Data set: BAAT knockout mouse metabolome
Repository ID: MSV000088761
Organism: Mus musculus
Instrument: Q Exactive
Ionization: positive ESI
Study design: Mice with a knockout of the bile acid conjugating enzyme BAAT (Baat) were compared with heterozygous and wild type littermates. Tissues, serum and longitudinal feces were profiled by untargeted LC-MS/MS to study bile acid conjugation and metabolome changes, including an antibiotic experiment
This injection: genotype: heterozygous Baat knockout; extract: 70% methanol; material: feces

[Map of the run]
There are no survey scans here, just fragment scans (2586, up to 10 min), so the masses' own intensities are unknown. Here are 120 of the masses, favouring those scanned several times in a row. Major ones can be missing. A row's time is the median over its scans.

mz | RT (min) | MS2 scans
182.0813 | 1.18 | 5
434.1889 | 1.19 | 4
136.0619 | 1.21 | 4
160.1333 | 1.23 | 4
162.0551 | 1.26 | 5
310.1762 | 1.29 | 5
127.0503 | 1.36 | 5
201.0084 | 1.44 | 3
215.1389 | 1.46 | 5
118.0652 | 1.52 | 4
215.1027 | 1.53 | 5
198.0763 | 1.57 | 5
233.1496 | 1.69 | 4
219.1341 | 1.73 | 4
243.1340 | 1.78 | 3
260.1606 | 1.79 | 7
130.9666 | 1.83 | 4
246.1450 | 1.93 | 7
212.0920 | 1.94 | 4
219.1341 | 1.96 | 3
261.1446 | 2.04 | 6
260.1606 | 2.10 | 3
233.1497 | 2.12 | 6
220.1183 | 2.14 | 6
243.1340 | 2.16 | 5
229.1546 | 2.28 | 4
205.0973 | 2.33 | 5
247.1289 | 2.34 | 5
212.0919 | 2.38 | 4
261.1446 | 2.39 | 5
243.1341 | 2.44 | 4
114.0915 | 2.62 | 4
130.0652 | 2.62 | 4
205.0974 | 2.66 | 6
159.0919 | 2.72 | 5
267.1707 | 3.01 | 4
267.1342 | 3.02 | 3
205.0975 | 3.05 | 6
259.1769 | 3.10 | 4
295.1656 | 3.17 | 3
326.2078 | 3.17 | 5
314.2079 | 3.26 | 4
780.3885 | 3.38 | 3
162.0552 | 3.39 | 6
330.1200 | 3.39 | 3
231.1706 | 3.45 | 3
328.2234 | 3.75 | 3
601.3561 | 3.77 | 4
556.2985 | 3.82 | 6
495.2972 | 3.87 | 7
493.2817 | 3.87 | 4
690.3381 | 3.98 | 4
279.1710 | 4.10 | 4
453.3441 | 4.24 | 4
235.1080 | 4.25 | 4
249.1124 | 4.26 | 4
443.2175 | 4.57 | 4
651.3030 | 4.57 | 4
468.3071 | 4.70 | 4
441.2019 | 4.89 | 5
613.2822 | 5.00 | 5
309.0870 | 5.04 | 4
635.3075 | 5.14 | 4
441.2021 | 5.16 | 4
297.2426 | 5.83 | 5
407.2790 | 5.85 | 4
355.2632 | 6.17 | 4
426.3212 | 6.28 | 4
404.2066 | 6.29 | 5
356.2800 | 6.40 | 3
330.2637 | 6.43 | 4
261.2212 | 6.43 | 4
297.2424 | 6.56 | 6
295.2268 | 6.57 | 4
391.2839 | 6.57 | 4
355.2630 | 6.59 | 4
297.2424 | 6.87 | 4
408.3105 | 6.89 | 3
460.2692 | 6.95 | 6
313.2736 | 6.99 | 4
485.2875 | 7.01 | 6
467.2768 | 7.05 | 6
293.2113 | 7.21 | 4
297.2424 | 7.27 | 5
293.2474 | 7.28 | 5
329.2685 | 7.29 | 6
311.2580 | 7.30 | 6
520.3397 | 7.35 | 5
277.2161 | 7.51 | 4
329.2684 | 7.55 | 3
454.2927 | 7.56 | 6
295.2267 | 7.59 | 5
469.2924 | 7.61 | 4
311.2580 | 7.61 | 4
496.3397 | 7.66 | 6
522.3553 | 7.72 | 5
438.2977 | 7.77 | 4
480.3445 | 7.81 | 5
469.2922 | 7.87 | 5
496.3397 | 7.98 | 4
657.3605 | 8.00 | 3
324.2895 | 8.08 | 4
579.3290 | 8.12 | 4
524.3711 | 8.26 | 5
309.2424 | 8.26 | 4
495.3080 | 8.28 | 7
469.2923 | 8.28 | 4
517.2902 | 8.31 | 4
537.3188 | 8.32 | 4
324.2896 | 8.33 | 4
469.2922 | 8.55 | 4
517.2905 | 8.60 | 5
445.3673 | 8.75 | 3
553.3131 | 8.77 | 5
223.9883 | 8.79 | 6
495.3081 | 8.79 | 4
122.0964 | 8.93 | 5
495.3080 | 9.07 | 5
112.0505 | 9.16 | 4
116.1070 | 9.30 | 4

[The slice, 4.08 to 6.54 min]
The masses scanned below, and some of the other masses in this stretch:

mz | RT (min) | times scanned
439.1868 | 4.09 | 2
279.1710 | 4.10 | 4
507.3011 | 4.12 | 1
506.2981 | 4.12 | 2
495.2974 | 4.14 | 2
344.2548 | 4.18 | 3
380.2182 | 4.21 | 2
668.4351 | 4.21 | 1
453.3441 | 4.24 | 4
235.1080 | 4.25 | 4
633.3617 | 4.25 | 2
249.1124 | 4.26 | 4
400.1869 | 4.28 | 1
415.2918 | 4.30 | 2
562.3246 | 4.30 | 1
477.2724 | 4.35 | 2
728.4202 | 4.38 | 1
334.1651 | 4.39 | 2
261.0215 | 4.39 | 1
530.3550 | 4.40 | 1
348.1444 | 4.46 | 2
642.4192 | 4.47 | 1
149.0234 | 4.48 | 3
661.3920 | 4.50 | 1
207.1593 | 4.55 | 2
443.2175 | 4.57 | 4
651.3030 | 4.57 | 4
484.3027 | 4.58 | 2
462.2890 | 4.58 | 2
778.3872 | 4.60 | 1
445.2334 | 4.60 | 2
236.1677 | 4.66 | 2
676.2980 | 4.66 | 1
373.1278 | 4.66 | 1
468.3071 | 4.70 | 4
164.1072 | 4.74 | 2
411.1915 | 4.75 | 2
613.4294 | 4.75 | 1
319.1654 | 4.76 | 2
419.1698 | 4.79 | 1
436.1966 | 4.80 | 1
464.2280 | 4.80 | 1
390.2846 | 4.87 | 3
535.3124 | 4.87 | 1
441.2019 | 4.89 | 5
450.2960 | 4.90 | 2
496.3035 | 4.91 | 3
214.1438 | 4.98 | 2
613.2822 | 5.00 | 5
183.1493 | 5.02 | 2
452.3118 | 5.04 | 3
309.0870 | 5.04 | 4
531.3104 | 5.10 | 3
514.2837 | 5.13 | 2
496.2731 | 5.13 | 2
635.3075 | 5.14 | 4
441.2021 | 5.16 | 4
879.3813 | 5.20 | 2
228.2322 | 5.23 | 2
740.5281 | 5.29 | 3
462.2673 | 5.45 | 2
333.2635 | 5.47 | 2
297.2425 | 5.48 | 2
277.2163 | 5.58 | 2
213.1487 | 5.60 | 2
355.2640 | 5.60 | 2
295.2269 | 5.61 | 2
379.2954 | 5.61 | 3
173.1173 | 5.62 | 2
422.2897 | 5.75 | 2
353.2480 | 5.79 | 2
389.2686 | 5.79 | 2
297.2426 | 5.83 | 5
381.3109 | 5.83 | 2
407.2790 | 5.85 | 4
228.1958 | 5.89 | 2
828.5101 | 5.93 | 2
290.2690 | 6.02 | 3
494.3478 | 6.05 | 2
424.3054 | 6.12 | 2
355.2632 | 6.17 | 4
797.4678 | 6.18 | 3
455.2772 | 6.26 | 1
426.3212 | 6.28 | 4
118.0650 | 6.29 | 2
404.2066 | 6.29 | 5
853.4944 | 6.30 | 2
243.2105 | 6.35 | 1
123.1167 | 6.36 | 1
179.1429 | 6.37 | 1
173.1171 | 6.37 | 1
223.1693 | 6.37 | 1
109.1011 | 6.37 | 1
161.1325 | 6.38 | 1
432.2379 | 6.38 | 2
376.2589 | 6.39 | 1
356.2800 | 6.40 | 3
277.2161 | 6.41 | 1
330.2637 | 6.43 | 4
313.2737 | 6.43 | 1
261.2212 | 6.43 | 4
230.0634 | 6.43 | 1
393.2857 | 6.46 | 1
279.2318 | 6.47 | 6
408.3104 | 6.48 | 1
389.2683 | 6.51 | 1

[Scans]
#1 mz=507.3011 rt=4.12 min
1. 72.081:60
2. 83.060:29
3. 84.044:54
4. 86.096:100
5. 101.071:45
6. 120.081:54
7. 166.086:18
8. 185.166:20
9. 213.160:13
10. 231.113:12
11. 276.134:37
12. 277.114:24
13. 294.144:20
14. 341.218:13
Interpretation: C25H40N5O6+; most likely C25H39N5O6 as [M+H]+. No structure assigned. Confidence 0.83. Class: Polypeptides. What was isolated is the M+1 isotope of that ion.

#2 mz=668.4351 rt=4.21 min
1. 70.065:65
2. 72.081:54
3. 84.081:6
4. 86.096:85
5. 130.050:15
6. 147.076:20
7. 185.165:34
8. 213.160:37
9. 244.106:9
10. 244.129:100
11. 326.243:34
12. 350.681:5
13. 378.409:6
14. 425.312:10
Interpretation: C32H58N7O8+; most likely C32H57N7O8 as [M+H]+. No structure assigned. Confidence 0.91.
Peak assignments: 378.409: C26H52N+; 326.243: C17H32N3O3+; 244.129: C10H18N3O4+; 213.160: C11H21N2O2+; 185.165: C10H21N2O+; 147.076: C5H11N2O3+; 130.050: C5H8NO3+; 86.096: C5H12N+; 84.081: C5H10N+; 72.081: C4H10N+; 70.065: C4H8N+

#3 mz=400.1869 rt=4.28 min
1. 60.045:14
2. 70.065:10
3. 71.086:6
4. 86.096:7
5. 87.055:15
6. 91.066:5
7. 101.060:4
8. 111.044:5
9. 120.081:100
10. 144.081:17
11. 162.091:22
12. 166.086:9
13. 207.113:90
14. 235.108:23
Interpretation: [M+H]+ of C21H25N3O5; probably Ser-Phe-Phe, NC(CO)C(=O)NC(Cc1ccccc1)C(=O)NC(Cc1ccccc1)C(=O)O or a near isomer. Confidence 0.77.
Peak assignments: 235.108: C12H15N2O3+ (C9H11NO2 lost); 207.113: C11H15N2O2+ (C10H11NO3 lost); 166.086: C9H12NO2+; 162.091: C10H12NO+; 144.081: C10H10N+; 120.081: C8H10N+; 111.044: C6H7O2+; 101.060: C5H9O2+; 87.055: C3H7N2O+; 86.096: C5H12N+; 71.086: C5H11+; 70.065: C4H8N+; 60.045: C2H6NO+

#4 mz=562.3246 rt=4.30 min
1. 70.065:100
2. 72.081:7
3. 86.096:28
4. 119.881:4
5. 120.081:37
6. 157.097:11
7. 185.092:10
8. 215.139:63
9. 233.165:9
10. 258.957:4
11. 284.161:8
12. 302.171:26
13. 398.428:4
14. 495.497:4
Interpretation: C28H44N5O7+; most likely C28H43N5O7 as [M+H]+. No structure assigned. Confidence 1.00. Class: Polypeptides.
Peak assignments: 302.171: C13H24N3O5+; 284.161: C13H22N3O4+; 233.165: C14H21N2O+; 215.139: C10H19N2O3+; 185.092: C8H13N2O3+; 157.097: C7H13N2O2+; 120.081: C8H10N+; 86.096: C5H12N+; 72.081: C4H10N+; 70.065: C4H8N+

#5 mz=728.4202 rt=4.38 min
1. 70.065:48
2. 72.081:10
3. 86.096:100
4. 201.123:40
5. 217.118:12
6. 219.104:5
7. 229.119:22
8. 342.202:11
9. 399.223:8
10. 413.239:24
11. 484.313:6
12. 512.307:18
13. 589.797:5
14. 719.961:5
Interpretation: C33H58N7O11+; most likely C33H57N7O11 as [M+H]+. No structure assigned. Confidence 0.95. Class: Polypeptides.
Peak assignments: 342.202: C16H28N3O5+; 229.119: C10H17N2O4+; 217.118: C9H17N2O4+; 201.123: C9H17N2O3+; 86.096: C5H12N+; 72.081: C4H10N+; 70.065: C4H8N+

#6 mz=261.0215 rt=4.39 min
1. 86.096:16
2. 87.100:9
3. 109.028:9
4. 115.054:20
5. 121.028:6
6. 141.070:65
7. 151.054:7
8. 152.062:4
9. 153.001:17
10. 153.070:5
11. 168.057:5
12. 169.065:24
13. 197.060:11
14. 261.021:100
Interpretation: The ion is best explained as C13H9O4S+.
Peak assignments: 261.021: C13H9O4S+ precursor; 197.060: C13H9O2+ (O2S lost); 169.065: C12H9O+ (CO3S lost); 153.070: C12H9+ (CO4S lost); 153.001: C7H5O2S+ (C6H4O2 lost); 151.054: C12H7+ (CH2O4S lost); 141.070: C11H9+ (C2O4S lost); 121.028: C7H5O2+ (C6H4O2S lost); 115.054: C9H7+ (C4H2O4S lost); 109.028: C6H5O2+ (C7H4O2S lost)

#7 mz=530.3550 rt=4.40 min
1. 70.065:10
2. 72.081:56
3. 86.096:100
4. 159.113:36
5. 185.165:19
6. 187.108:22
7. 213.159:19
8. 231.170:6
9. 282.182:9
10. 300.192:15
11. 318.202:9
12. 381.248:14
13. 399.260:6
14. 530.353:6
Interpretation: C25H48N5O7+; most likely C25H47N5O7 as [M+H]+. No structure assigned. Confidence 0.99. Class: Carboxylic acids and derivatives.
Peak assignments: 530.353: C25H48N5O7+ precursor; 399.260: C19H35N4O5+ (C6H13NO2 lost); 318.202: C14H28N3O5+; 300.192: C14H26N3O4+; 282.182: C14H24N3O3+; 231.170: C11H23N2O3+; 213.159: C11H21N2O2+; 187.108: C8H15N2O3+; 185.165: C10H21N2O+; 159.113: C7H15N2O2+; 86.096: C5H12N+; 72.081: C4H10N+; 70.065: C4H8N+

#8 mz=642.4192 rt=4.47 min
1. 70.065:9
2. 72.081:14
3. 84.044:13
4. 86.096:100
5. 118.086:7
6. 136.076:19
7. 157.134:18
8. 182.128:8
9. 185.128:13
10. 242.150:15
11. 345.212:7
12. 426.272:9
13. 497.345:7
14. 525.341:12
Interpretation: C30H56N7O8+; most likely C30H55N7O8 as [M+H]+. No structure assigned. Confidence 0.93. Class: Carboxylic acids and derivatives.
Peak assignments: 497.345: C24H45N6O5+ (C6H11NO3 lost); 426.272: C20H36N5O5+; 345.212: C15H29N4O5+; 242.150: C11H20N3O3+; 185.128: C9H17N2O2+; 182.128: C9H16N3O+; 157.134: C8H17N2O+; 136.076: C8H10NO+; 118.086: C5H12NO2+; 86.096: C5H12N+; 84.044: C4H6NO+; 72.081: C4H10N+; 70.065: C4H8N+

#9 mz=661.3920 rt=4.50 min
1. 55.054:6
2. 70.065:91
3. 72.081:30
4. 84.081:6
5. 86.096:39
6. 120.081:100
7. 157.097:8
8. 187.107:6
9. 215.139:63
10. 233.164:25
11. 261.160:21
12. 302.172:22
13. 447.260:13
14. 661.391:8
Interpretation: C33H53N6O8+; most likely C33H52N6O8 as [M+H]+. No structure assigned. Confidence 0.97. Class: Polypeptides.
Possible structures for C33H52N6O8 [M+H]+ (probability): CC(C)CC(NC(=O)C(N)Cc1ccccc1)C(=O)NC(C(=O)NC(CO)C(=O)N1CCCC1C(=O)NC(C(=O)O)C(C)C)C(C)C (in silico), p=14%; other, p=86%
Peak assignments: 661.391: C33H53N6O8+ precursor; 447.260: C23H35N4O5+; 302.172: C13H24N3O5+; 261.160: C15H21N2O2+; 233.164: C14H21N2O+; 215.139: C10H19N2O3+; 187.107: C8H15N2O3+; 157.097: C7H13N2O2+; 120.081: C8H10N+; 86.096: C5H12N+; 84.081: C5H10N+; 72.081: C4H10N+; 70.065: C4H8N+; 55.054: C4H7+

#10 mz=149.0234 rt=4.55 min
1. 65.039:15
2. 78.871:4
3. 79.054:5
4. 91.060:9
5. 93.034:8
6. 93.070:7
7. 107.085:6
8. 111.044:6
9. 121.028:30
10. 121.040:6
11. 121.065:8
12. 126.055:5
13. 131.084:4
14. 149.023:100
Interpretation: Composition C8H5O3+; not identified further.

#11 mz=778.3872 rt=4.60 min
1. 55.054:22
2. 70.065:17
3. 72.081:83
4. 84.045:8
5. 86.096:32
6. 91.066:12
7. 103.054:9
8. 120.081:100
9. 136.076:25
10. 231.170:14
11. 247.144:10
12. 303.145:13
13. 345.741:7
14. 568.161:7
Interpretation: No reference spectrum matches. Formula: undetermined. By mass alone: 136.076 C8H10NO+, 120.081 C8H10N+, 103.054 C8H7+, 86.096 C5H12N+, 84.045 C4H6NO+, 72.081 C4H10N+, 70.065 C4H8N+, 55.054 C4H7+.

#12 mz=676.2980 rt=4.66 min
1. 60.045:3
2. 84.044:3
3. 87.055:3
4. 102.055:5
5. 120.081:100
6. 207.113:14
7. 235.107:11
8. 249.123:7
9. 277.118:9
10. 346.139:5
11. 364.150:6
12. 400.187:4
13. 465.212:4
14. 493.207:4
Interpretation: C35H42N5O9+; most likely C35H41N5O9 as [M+H]+. No structure assigned. Confidence 0.98. Class: Carboxylic acids and derivatives.
Possible structures for C35H41N5O9 [M+H]+ (probability): NC(Cc1ccccc1)C(=O)NC(CCC(=O)O)C(=O)NC(CO)C(=O)NC(Cc1ccccc1)C(=O)NC(Cc1ccccc1)C(=O)O (in silico), p=19%; NC(CO)C(=O)NC(Cc1ccccc1)C(=O)NC(CCC(=O)O)C(=O)NC(Cc1ccccc1)C(=O)NC(Cc1ccccc1)C(=O)O (in silico), p=3%; other, p=78%
Peak assignments: 364.150: C17H22N3O6+; 346.139: C17H20N3O5+; 277.118: C14H17N2O4+; 249.123: C13H17N2O3+; 235.107: C12H15N2O3+; 207.113: C11H15N2O2+; 120.081: C8H10N+; 102.055: C4H8NO2+

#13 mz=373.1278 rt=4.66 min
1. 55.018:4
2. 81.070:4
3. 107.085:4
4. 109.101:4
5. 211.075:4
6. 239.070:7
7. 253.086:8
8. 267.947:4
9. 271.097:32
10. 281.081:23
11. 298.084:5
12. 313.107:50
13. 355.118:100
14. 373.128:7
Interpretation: Composition C20H21O7+; not identified further. Confidence 0.98.
Peak assignments: 373.128: C20H21O7+ precursor; 355.118: C20H19O6+ (H2O lost); 313.107: C18H17O5+ (C2H4O2 lost); 281.081: C17H13O4+ (C3H8O3 lost); 271.097: C16H15O4+ (C4H6O3 lost); 253.086: C16H13O3+ (C4H8O4 lost); 239.070: C15H11O3+ (C5H10O4 lost); 211.075: C14H11O2+ (C6H10O5 lost); 81.070: C6H9+

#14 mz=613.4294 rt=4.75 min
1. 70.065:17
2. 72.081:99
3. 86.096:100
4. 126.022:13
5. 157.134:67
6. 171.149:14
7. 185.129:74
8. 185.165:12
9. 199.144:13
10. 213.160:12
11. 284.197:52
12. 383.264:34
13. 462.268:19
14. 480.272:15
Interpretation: C30H57N6O7+; most likely C30H56N6O7 as [M+H]+. No structure assigned. Confidence 0.97. Class: Carboxylic acids and derivatives.
Peak assignments: 383.264: C19H35N4O4+; 284.197: C14H26N3O3+; 213.160: C11H21N2O2+; 199.144: C10H19N2O2+; 185.165: C10H21N2O+; 185.129: C9H17N2O2+; 171.149: C9H19N2O+; 157.134: C8H17N2O+; 86.096: C5H12N+; 72.081: C4H10N+; 70.065: C4H8N+

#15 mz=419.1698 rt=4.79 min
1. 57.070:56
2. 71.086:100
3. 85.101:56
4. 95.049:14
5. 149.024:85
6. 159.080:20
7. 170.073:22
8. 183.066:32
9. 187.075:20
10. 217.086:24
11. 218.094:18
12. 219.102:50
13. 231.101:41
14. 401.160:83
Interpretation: Composition C22H27O8+; not identified further. Confidence 1.00.
Peak assignments: 401.160: C22H25O7+ (H2O lost); 231.101: C14H15O3+ (C8H12O5 lost); 219.102: C13H15O3+; 218.094: C13H14O3+•; 217.086: C13H13O3+; 187.075: C12H11O2+; 183.066: C9H11O4+; 170.073: C12H10O+•; 159.080: C11H11O+; 149.024: C8H5O3+; 95.049: C6H7O+; 85.101: C6H13+; 71.086: C5H11+; 57.070: C4H9+

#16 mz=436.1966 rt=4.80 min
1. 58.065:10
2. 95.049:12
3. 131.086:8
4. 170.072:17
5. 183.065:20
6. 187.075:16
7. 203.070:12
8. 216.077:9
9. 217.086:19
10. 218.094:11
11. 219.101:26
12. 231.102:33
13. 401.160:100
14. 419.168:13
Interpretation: C22H30NO8+; most likely C22H26O8 as [M+NH4]+. No structure assigned. Confidence 0.99.
Peak assignments: 401.160: C22H25O7+ (H2O + NH3 lost); 231.102: C14H15O3+; 219.101: C13H15O3+; 218.094: C13H14O3+•; 217.086: C13H13O3+; 203.070: C12H11O3+; 187.075: C12H11O2+; 183.065: C9H11O4+; 170.072: C12H10O+•; 131.086: C10H11+; 95.049: C6H7O+

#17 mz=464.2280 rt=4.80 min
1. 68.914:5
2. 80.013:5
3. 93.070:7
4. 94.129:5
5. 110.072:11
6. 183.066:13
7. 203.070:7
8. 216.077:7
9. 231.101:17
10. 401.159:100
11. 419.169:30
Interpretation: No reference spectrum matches. Formula: undetermined. Neutral losses: C2H7N to 419.169. By mass alone: 110.072 C5H8N3+, 93.070 C7H9+, 80.013 C4H2NO+.

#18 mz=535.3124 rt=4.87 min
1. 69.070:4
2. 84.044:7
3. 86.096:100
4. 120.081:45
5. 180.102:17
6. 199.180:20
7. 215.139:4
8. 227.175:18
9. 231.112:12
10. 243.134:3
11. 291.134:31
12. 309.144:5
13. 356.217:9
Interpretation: C27H43N4O7+; most likely C27H42N4O7 as [M+H]+. No structure assigned. Confidence 0.99.
Peak assignments: 356.217: C17H30N3O5+ (C10H13NO2 lost); 309.144: C15H21N2O5+; 291.134: C15H19N2O4+; 231.112: C13H15N2O2+; 227.175: C12H23N2O2+; 199.180: C11H23N2O+; 180.102: C10H14NO2+; 120.081: C8H10N+; 86.096: C5H12N+; 84.044: C4H6NO+; 69.070: C5H9+

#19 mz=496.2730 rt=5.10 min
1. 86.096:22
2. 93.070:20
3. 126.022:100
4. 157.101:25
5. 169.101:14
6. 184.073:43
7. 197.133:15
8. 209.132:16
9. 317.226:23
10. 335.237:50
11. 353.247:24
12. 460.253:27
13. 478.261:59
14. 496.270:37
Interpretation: C26H41NO6S, [M+H]+: CC(CCC(=O)NCCS(=O)(=O)O)C1CCC2C3C=CC4CC(=O)CCC4(C)C3CC(O)C12C or an isomer (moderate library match).
Peak assignments: 496.270: C26H42NO6S+ precursor; 478.261: C26H40NO5S+ (H2O lost); 353.247: C24H33O2+; 335.237: C24H31O+; 317.226: C24H29+; 209.132: C16H17+; 197.133: C15H17+; 169.101: C13H13+; 157.101: C12H13+; 126.022: C2H8NO3S+; 93.070: C7H9+; 86.096: C5H12N+

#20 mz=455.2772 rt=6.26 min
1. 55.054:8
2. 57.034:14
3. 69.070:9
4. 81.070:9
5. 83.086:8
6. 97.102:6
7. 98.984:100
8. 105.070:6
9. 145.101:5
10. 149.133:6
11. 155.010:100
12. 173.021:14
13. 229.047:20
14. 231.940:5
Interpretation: C21H44O8P+; most likely C21H43O8P as [M+H]+. No structure assigned. Confidence 0.96. Class: Glycerophospholipids.
Peak assignments: 229.047: C6H14O7P+; 173.021: C3H10O6P+; 155.010: C3H8O5P+; 149.133: C11H17+; 145.101: C11H13+; 105.070: C8H9+; 98.984: H4O4P+; 97.102: C7H13+; 83.086: C6H11+; 81.070: C6H9+; 69.070: C5H9+; 57.034: C3H5O+; 55.054: C4H7+

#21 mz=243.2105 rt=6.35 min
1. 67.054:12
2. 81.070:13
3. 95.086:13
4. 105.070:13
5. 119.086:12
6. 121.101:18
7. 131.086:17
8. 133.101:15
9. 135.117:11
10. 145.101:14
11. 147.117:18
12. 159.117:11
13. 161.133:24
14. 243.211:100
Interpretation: Composition C18H27+; not identified further. Confidence 1.00.
Peak assignments: 243.211: C18H27+ precursor; 161.133: C12H17+ (C6H10 lost); 159.117: C12H15+ (C6H12 lost); 147.117: C11H15+ (C7H12 lost); 145.101: C11H13+ (C7H14 lost); 135.117: C10H15+ (C8H12 lost); 133.101: C10H13+ (C8H14 lost); 131.086: C10H11+ (C8H16 lost); 121.101: C9H13+ (C9H14 lost); 119.086: C9H11+ (C9H16 lost); 105.070: C8H9+ (C10H18 lost); 95.086: C7H11+ (C11H16 lost); 81.070: C6H9+ (C12H18 lost); 67.054: C5H7+ (C13H20 lost)

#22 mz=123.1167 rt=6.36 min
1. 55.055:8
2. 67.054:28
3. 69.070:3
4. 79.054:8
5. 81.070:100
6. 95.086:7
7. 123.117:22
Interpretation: Composition C9H15+; not identified further. Confidence 1.00.
Peak assignments: 123.117: C9H15+ precursor; 95.086: C7H11+ (C2H4 lost); 81.070: C6H9+ (C3H6 lost); 79.054: C6H7+ (C3H8 lost); 67.054: C5H7+ (C4H8 lost); 55.055: C4H7+ (C5H8 lost)

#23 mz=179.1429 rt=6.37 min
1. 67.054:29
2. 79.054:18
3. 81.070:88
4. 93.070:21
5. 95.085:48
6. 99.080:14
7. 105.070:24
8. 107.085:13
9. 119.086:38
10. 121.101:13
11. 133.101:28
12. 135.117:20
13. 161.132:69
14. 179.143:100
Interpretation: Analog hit: 12-Hydroxy lauric acid | O=C(O)CCCCCCCCCCCO | [M+H-2H2O]+ | delta -2.0157 | -H2. Ion formula C12H19O+. The link is tentative.
Peak assignments: 179.143: C12H19O+ precursor; 161.132: C12H17+ (H2O lost); 135.117: C10H15+ (C2H4O lost); 133.101: C10H13+ (C2H6O lost); 121.101: C9H13+ (C3H6O lost); 119.086: C9H11+ (C3H8O lost); 107.085: C8H11+ (C4H8O lost); 105.070: C8H9+ (C4H10O lost); 99.080: C6H11O+ (C6H8 lost); 95.085: C7H11+ (C5H8O lost); 93.070: C7H9+ (C5H10O lost); 81.070: C6H9+ (C6H10O lost); 79.054: C6H7+ (C6H12O lost); 67.054: C5H7+ (C7H12O lost)

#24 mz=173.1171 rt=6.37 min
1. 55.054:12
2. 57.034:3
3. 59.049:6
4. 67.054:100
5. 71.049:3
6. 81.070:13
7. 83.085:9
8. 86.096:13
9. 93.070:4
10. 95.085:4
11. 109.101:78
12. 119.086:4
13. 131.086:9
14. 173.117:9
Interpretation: Formula only (level 4): ion C9H17O3+; adduct uncertain.
Peak assignments: 173.117: C9H17O3+ precursor; 119.086: C9H11+ (3 H2O lost); 109.101: C8H13+ (CH2O2 + H2O lost); 95.085: C7H11+ (C2H6O3 lost); 93.070: C7H9+; 83.085: C6H11+ (C3H6O3 lost); 81.070: C6H9+ (C3H8O3 lost); 67.054: C5H7+ (C4H10O3 lost); 59.049: C3H7O+ (C6H10O2 lost); 55.054: C4H7+ (C5H10O3 lost)

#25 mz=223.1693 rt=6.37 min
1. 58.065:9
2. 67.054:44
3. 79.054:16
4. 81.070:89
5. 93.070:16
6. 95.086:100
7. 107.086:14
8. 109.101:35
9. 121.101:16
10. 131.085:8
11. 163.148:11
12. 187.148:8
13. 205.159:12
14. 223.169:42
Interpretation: Composition C14H23O2+; not identified further. Confidence 1.00.
Peak assignments: 223.169: C14H23O2+ precursor; 205.159: C14H21O+ (H2O lost); 187.148: C14H19+ (2 H2O lost); 163.148: C12H19+ (C2H4O2 lost); 121.101: C9H13+ (C5H10O2 lost); 109.101: C8H13+ (C6H10O2 lost); 107.086: C8H11+ (C6H12O2 lost); 95.086: C7H11+ (C7H12O2 lost); 93.070: C7H9+ (C7H14O2 lost); 81.070: C6H9+ (C8H14O2 lost); 79.054: C6H7+ (C8H16O2 lost); 67.054: C5H7+ (C9H16O2 lost)

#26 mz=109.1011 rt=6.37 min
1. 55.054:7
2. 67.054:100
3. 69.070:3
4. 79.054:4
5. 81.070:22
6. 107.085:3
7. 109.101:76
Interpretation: Composition C8H13+; not identified further. Confidence 1.00.
Peak assignments: 109.101: C8H13+ precursor; 81.070: C6H9+ (C2H4 lost); 79.054: C6H7+ (C2H6 lost); 67.054: C5H7+ (C3H6 lost); 55.054: C4H7+ (C4H6 lost)

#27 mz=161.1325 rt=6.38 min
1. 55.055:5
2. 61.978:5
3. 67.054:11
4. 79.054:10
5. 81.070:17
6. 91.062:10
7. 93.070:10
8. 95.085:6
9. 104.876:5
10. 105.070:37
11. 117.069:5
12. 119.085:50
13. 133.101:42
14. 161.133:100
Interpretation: Composition C12H17+; not identified further. Confidence 0.99.
Peak assignments: 161.133: C12H17+ precursor; 133.101: C10H13+ (C2H4 lost); 119.085: C9H11+ (C3H6 lost); 117.069: C9H9+ (C3H8 lost); 105.070: C8H9+ (C4H8 lost); 95.085: C7H11+ (C5H6 lost); 93.070: C7H9+ (C5H8 lost); 81.070: C6H9+ (C6H8 lost); 79.054: C6H7+ (C6H10 lost); 67.054: C5H7+ (C7H10 lost); 55.055: C4H7+ (C8H10 lost)

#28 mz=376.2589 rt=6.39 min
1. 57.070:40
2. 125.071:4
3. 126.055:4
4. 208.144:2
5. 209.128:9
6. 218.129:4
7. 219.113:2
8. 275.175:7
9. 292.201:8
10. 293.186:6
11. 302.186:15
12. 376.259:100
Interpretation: Composition C21H34N3O3+; not identified further. Confidence 0.97. Class: Benzene and substituted derivatives.
Peak assignments: 376.259: C21H34N3O3+ precursor; 302.186: C17H24N3O2+ (C4H10O lost); 293.186: C16H25N2O3+ (C5H9N lost); 292.201: C16H26N3O2+ (C5H8O lost); 275.175: C16H23N2O2+ (C5H11NO lost); 219.113: C12H15N2O2+ (C9H19NO lost); 218.129: C12H16N3O+ (C9H18O2 lost); 209.128: C11H17N2O2+ (C10H17NO lost); 208.144: C11H18N3O+ (C10H16O2 lost); 126.055: C6H8NO2+; 125.071: C6H9N2O+; 57.070: C4H9+

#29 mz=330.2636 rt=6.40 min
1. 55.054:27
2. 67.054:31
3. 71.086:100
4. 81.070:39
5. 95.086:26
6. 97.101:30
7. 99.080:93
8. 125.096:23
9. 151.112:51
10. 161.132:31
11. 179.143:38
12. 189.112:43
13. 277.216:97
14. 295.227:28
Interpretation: Composition C18H36NO4+; not identified further. Confidence 0.99.
Peak assignments: 295.227: C18H31O3+ (H2O + NH3 lost); 277.216: C18H29O2+ (2 H2O + NH3 lost); 189.112: C9H17O4+ (C9H19N lost); 179.143: C12H19O+; 161.132: C12H17+; 151.112: C10H15O+; 125.096: C8H13O+; 99.080: C6H11O+; 97.101: C7H13+; 95.086: C7H11+; 81.070: C6H9+; 71.086: C5H11+; 67.054: C5H7+; 55.054: C4H7+

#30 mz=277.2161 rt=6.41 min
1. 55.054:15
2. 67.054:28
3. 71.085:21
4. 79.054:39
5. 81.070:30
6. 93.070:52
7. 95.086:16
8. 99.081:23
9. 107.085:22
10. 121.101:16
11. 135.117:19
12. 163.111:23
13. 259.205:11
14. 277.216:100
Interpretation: Composition C18H29O2+; not identified further. Confidence 1.00.
Peak assignments: 277.216: C18H29O2+ precursor; 259.205: C18H27O+ (H2O lost); 163.111: C11H15O+ (C7H14O lost); 135.117: C10H15+ (C8H14O2 lost); 121.101: C9H13+ (C9H16O2 lost); 107.085: C8H11+ (C10H18O2 lost); 99.081: C6H11O+ (C12H18O lost); 95.086: C7H11+ (C11H18O2 lost); 93.070: C7H9+ (C11H20O2 lost); 81.070: C6H9+ (C12H20O2 lost); 79.054: C6H7+ (C12H22O2 lost); 71.085: C5H11+; 67.054: C5H7+; 55.054: C4H7+

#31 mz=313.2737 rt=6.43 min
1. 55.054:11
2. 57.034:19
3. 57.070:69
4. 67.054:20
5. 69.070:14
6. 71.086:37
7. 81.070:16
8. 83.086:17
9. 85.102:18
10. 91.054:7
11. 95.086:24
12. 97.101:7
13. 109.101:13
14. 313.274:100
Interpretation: Composition C19H37O3+; not identified further. Confidence 1.00. Class: Glycerolipids.
Peak assignments: 313.274: C19H37O3+ precursor; 109.101: C8H13+; 97.101: C7H13+; 95.086: C7H11+; 91.054: C7H7+; 85.102: C6H13+; 83.086: C6H11+; 81.070: C6H9+; 71.086: C5H11+; 69.070: C5H9+; 67.054: C5H7+; 57.070: C4H9+; 57.034: C3H5O+; 55.054: C4H7+

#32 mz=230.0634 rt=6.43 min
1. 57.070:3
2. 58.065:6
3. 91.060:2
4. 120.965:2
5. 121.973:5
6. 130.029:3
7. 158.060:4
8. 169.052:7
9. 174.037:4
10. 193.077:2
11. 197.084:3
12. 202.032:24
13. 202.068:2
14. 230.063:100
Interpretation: Tentative composition C13H12NOS+. Confidence 0.90.
Peak assignments: 230.063: C13H12NOS+ precursor; 202.068: C12H12NS+ (CO lost); 202.032: C11H8NOS+ (C2H4 lost); 197.084: C13H11NO+•; 174.037: C10H8NS+ (C3H4O lost); 169.052: C11H7NO+•; 158.060: C10H8NO+ (C3H4S lost)

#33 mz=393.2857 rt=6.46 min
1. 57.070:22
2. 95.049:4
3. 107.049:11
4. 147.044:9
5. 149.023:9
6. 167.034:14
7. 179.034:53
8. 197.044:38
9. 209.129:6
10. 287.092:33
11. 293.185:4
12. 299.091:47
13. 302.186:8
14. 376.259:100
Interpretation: [M+NH4]+ of C21H33N3O3, probably CC(C)(C)C(=O)Nc1cc(NC(=O)C(C)(C)C)cc(NC(=O)C(C)(C)C)c1.

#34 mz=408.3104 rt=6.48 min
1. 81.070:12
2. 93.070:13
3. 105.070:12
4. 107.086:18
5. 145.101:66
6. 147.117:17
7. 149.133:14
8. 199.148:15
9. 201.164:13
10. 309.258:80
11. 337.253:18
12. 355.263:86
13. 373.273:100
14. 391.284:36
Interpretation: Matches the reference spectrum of 12-Ketolithocholic acid. Formula C24H38O4, ion [M+NH4]+, structure CC(CCC(=O)O)C1CCC2C3CCC4CC(O)CCC4(C)C3CC(=O)C12C. (Steroids and steroid derivatives).
Peak assignments: 391.284: C24H39O4+ (NH3 lost); 373.273: C24H37O3+ (H2O + NH3 lost); 355.263: C24H35O2+ (2 H2O + NH3 lost); 337.253: C24H33O+; 309.258: C23H33+; 201.164: C15H21+; 199.148: C15H19+; 149.133: C11H17+; 147.117: C11H15+; 145.101: C11H13+; 107.086: C8H11+; 105.070: C8H9+; 93.070: C7H9+; 81.070: C6H9+

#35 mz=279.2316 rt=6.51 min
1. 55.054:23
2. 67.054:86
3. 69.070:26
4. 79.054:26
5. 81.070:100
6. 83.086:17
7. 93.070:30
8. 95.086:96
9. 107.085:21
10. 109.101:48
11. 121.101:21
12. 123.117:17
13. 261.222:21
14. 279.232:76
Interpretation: Composition C18H31O2+; not identified further. Confidence 1.00. Class: Fatty Acyls.
Peak assignments: 279.232: C18H31O2+ precursor; 261.222: C18H29O+ (H2O lost); 123.117: C9H15+ (C9H16O2 lost); 121.101: C9H13+ (C9H18O2 lost); 109.101: C8H13+ (C10H18O2 lost); 107.085: C8H11+ (C10H20O2 lost); 95.086: C7H11+ (C11H20O2 lost); 93.070: C7H9+ (C11H22O2 lost); 83.086: C6H11+ (C12H20O2 lost); 81.070: C6H9+ (C12H22O2 lost); 79.054: C6H7+; 69.070: C5H9+; 67.054: C5H7+; 55.054: C4H7+

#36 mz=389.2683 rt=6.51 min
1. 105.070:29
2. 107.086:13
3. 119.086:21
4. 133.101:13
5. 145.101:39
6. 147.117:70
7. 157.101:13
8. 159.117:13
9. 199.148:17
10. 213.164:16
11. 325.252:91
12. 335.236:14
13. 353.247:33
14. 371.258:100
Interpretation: Composition C24H37O4+; not identified further. Confidence 1.00. Class: Steroids and steroid derivatives.
Peak assignments: 371.258: C24H35O3+ (H2O lost); 353.247: C24H33O2+ (2 H2O lost); 335.236: C24H31O+ (3 H2O lost); 325.252: C23H33O+ (CH2O2 + H2O lost); 213.164: C16H21+ (C8H16O4 lost); 199.148: C15H19+ (C9H18O4 lost); 159.117: C12H15+; 157.101: C12H13+; 147.117: C11H15+; 145.101: C11H13+; 133.101: C10H13+; 119.086: C9H11+; 107.086: C8H11+; 105.070: C8H9+

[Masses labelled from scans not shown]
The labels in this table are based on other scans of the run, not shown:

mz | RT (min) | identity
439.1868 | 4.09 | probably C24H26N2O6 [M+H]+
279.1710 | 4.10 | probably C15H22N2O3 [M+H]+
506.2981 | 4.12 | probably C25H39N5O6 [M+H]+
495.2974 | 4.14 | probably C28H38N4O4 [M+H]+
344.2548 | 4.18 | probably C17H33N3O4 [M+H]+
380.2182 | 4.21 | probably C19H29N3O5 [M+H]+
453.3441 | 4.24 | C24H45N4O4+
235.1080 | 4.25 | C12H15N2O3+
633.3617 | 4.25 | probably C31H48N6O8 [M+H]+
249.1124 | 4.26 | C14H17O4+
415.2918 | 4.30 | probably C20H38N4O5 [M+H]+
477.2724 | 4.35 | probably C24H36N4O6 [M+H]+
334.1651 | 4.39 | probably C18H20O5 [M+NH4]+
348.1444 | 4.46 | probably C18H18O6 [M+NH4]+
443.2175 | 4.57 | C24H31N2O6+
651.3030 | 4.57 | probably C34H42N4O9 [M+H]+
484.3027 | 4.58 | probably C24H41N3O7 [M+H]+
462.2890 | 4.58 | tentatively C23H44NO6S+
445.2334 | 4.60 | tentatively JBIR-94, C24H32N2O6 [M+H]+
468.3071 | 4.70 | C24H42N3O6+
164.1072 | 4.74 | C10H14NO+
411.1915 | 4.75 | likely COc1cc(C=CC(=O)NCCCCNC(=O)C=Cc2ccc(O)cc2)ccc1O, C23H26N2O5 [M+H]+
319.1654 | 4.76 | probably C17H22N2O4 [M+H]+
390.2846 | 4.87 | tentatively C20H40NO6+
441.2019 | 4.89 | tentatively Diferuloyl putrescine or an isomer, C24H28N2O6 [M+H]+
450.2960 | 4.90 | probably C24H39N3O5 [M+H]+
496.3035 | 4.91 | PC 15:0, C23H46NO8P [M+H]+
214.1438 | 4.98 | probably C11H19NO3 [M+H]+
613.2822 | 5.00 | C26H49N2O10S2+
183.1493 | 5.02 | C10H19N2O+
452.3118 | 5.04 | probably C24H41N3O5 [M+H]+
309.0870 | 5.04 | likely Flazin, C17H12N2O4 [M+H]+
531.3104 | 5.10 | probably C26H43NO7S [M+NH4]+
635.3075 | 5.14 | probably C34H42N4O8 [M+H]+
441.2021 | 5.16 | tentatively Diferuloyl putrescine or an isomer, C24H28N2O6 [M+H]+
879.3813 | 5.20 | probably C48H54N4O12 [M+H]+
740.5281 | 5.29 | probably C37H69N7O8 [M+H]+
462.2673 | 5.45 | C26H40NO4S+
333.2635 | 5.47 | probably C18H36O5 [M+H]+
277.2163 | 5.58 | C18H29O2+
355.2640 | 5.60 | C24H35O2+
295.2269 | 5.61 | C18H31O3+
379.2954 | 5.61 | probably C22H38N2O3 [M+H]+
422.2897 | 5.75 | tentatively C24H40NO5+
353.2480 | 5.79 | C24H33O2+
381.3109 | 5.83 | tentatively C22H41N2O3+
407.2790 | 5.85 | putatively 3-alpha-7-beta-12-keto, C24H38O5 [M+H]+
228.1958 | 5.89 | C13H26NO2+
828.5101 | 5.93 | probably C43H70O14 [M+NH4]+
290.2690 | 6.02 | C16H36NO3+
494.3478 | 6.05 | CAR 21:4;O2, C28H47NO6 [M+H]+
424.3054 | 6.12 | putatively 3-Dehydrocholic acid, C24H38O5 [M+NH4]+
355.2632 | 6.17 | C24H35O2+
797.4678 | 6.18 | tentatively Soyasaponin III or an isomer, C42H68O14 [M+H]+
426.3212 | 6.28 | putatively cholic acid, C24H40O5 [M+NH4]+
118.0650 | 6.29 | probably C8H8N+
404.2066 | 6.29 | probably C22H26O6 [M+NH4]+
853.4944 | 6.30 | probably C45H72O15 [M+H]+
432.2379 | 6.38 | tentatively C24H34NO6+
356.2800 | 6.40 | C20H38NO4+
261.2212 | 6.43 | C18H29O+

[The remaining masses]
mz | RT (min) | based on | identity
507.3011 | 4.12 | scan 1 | perhaps an isotope peak of C25H40N5O6+
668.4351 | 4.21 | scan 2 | probably C32H57N7O8 [M+H]+
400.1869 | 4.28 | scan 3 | likely Ser-Phe-Phe or an isomer, C21H25N3O5 [M+H]+
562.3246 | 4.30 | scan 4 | probably C28H43N5O7 [M+H]+
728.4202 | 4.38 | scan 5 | probably C33H57N7O11 [M+H]+
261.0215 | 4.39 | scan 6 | C13H9O4S+
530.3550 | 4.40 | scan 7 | probably C25H47N5O7 [M+H]+
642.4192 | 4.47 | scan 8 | probably C30H55N7O8 [M+H]+
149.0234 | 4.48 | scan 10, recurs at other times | probably C8H5O3+ (perhaps background, or a peak's tail)
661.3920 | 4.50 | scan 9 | probably C33H52N6O8 [M+H]+
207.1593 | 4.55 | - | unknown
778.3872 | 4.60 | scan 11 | unknown
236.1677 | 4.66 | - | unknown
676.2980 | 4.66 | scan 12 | probably C35H41N5O9 [M+H]+
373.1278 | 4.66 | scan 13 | C20H21O7+
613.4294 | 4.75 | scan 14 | probably C30H56N6O7 [M+H]+
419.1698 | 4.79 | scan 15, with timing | probably [M+H]+ of the molecule that gives 436.1966 (C22H26O8)
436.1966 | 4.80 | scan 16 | probably C22H26O8 [M+NH4]+
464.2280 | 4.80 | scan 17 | unknown
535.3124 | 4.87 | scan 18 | probably C27H42N4O7 [M+H]+
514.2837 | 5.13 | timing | probably [M+H]+ of the molecule that gives 531.3104 (C26H43NO7S)
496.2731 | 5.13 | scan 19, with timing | tentatively CC(CCC(=O)NCCS(=O)(=O)O)C1CCC2C3C=CC4CC(=O)CCC4(C)C3CC(O)C12C or an isomer, C26H41NO6S [M+H]+, though it may just be [M+H-H2O]+ of the molecule that gives 531.3104 (C26H43NO7S)
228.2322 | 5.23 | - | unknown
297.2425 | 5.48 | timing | probably [M+H-2H2O]+ of the molecule that gives 333.2635 (C18H36O5)
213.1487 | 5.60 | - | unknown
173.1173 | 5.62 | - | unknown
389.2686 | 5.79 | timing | probably [M+H-H2O]+ of the molecule that gives 407.2790 (putatively 3-alpha-7-beta-12-keto)
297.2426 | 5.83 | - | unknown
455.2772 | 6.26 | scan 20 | probably C21H43O8P [M+H]+
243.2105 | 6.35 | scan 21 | C18H27+
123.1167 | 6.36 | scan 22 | C9H15+
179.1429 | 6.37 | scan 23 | C12H19O+
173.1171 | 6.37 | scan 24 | C9H17O3+
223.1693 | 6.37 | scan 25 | C14H23O2+
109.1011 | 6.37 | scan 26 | C8H13+
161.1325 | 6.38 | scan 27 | C12H17+
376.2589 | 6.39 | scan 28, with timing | probably [M+H]+ of the molecule that gives 393.2857 (C21H33N3O3), usually a lab contaminant
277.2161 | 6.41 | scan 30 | C18H29O2+
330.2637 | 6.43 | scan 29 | C18H36NO4+
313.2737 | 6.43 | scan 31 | C19H37O3+
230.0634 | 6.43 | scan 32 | tentatively C13H12NOS+
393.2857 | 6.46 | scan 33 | likely CC(C)(C)C(=O)Nc1cc(NC(=O)C(C)(C)C)cc(NC(=O)C(C)(C)C)c1, C21H33N3O3 [M+NH4]+, usually a lab contaminant
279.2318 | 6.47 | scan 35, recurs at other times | C18H31O2+ (perhaps background, or a peak's tail)
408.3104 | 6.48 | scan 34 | putatively 12-Ketolithocholic acid, C24H38O4 [M+NH4]+
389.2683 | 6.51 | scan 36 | C24H37O4+

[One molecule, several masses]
- At 4.80 min, 2 masses probably come from one molecule, C22H26O8: 436.1966 [M+NH4]+ and 419.1698 [M+H]+.
- At 5.10 min, 2 masses probably come from one molecule, C26H43NO7S: 531.3104 [M+NH4]+ and 514.2837 [M+H]+.
- At 5.47 min, 2 masses probably come from one molecule, C18H36O5: 333.2635 [M+H]+ and 297.2425 [M+H-2H2O]+.
- At 5.85 min, 2 masses probably come from one molecule, putatively 3-alpha-7-beta-12-keto (C24H38O5): 407.2790 [M+H]+ and 389.2686 [M+H-H2O]+.
- At 6.46 min, 2 masses probably come from one molecule, likely CC(C)(C)C(=O)Nc1cc(NC(=O)C(C)(C)C)cc(NC(=O)C(C)(C)C)c1 (C21H33N3O3), usually a lab contaminant: 393.2857 [M+NH4]+ and 376.2589 [M+H]+.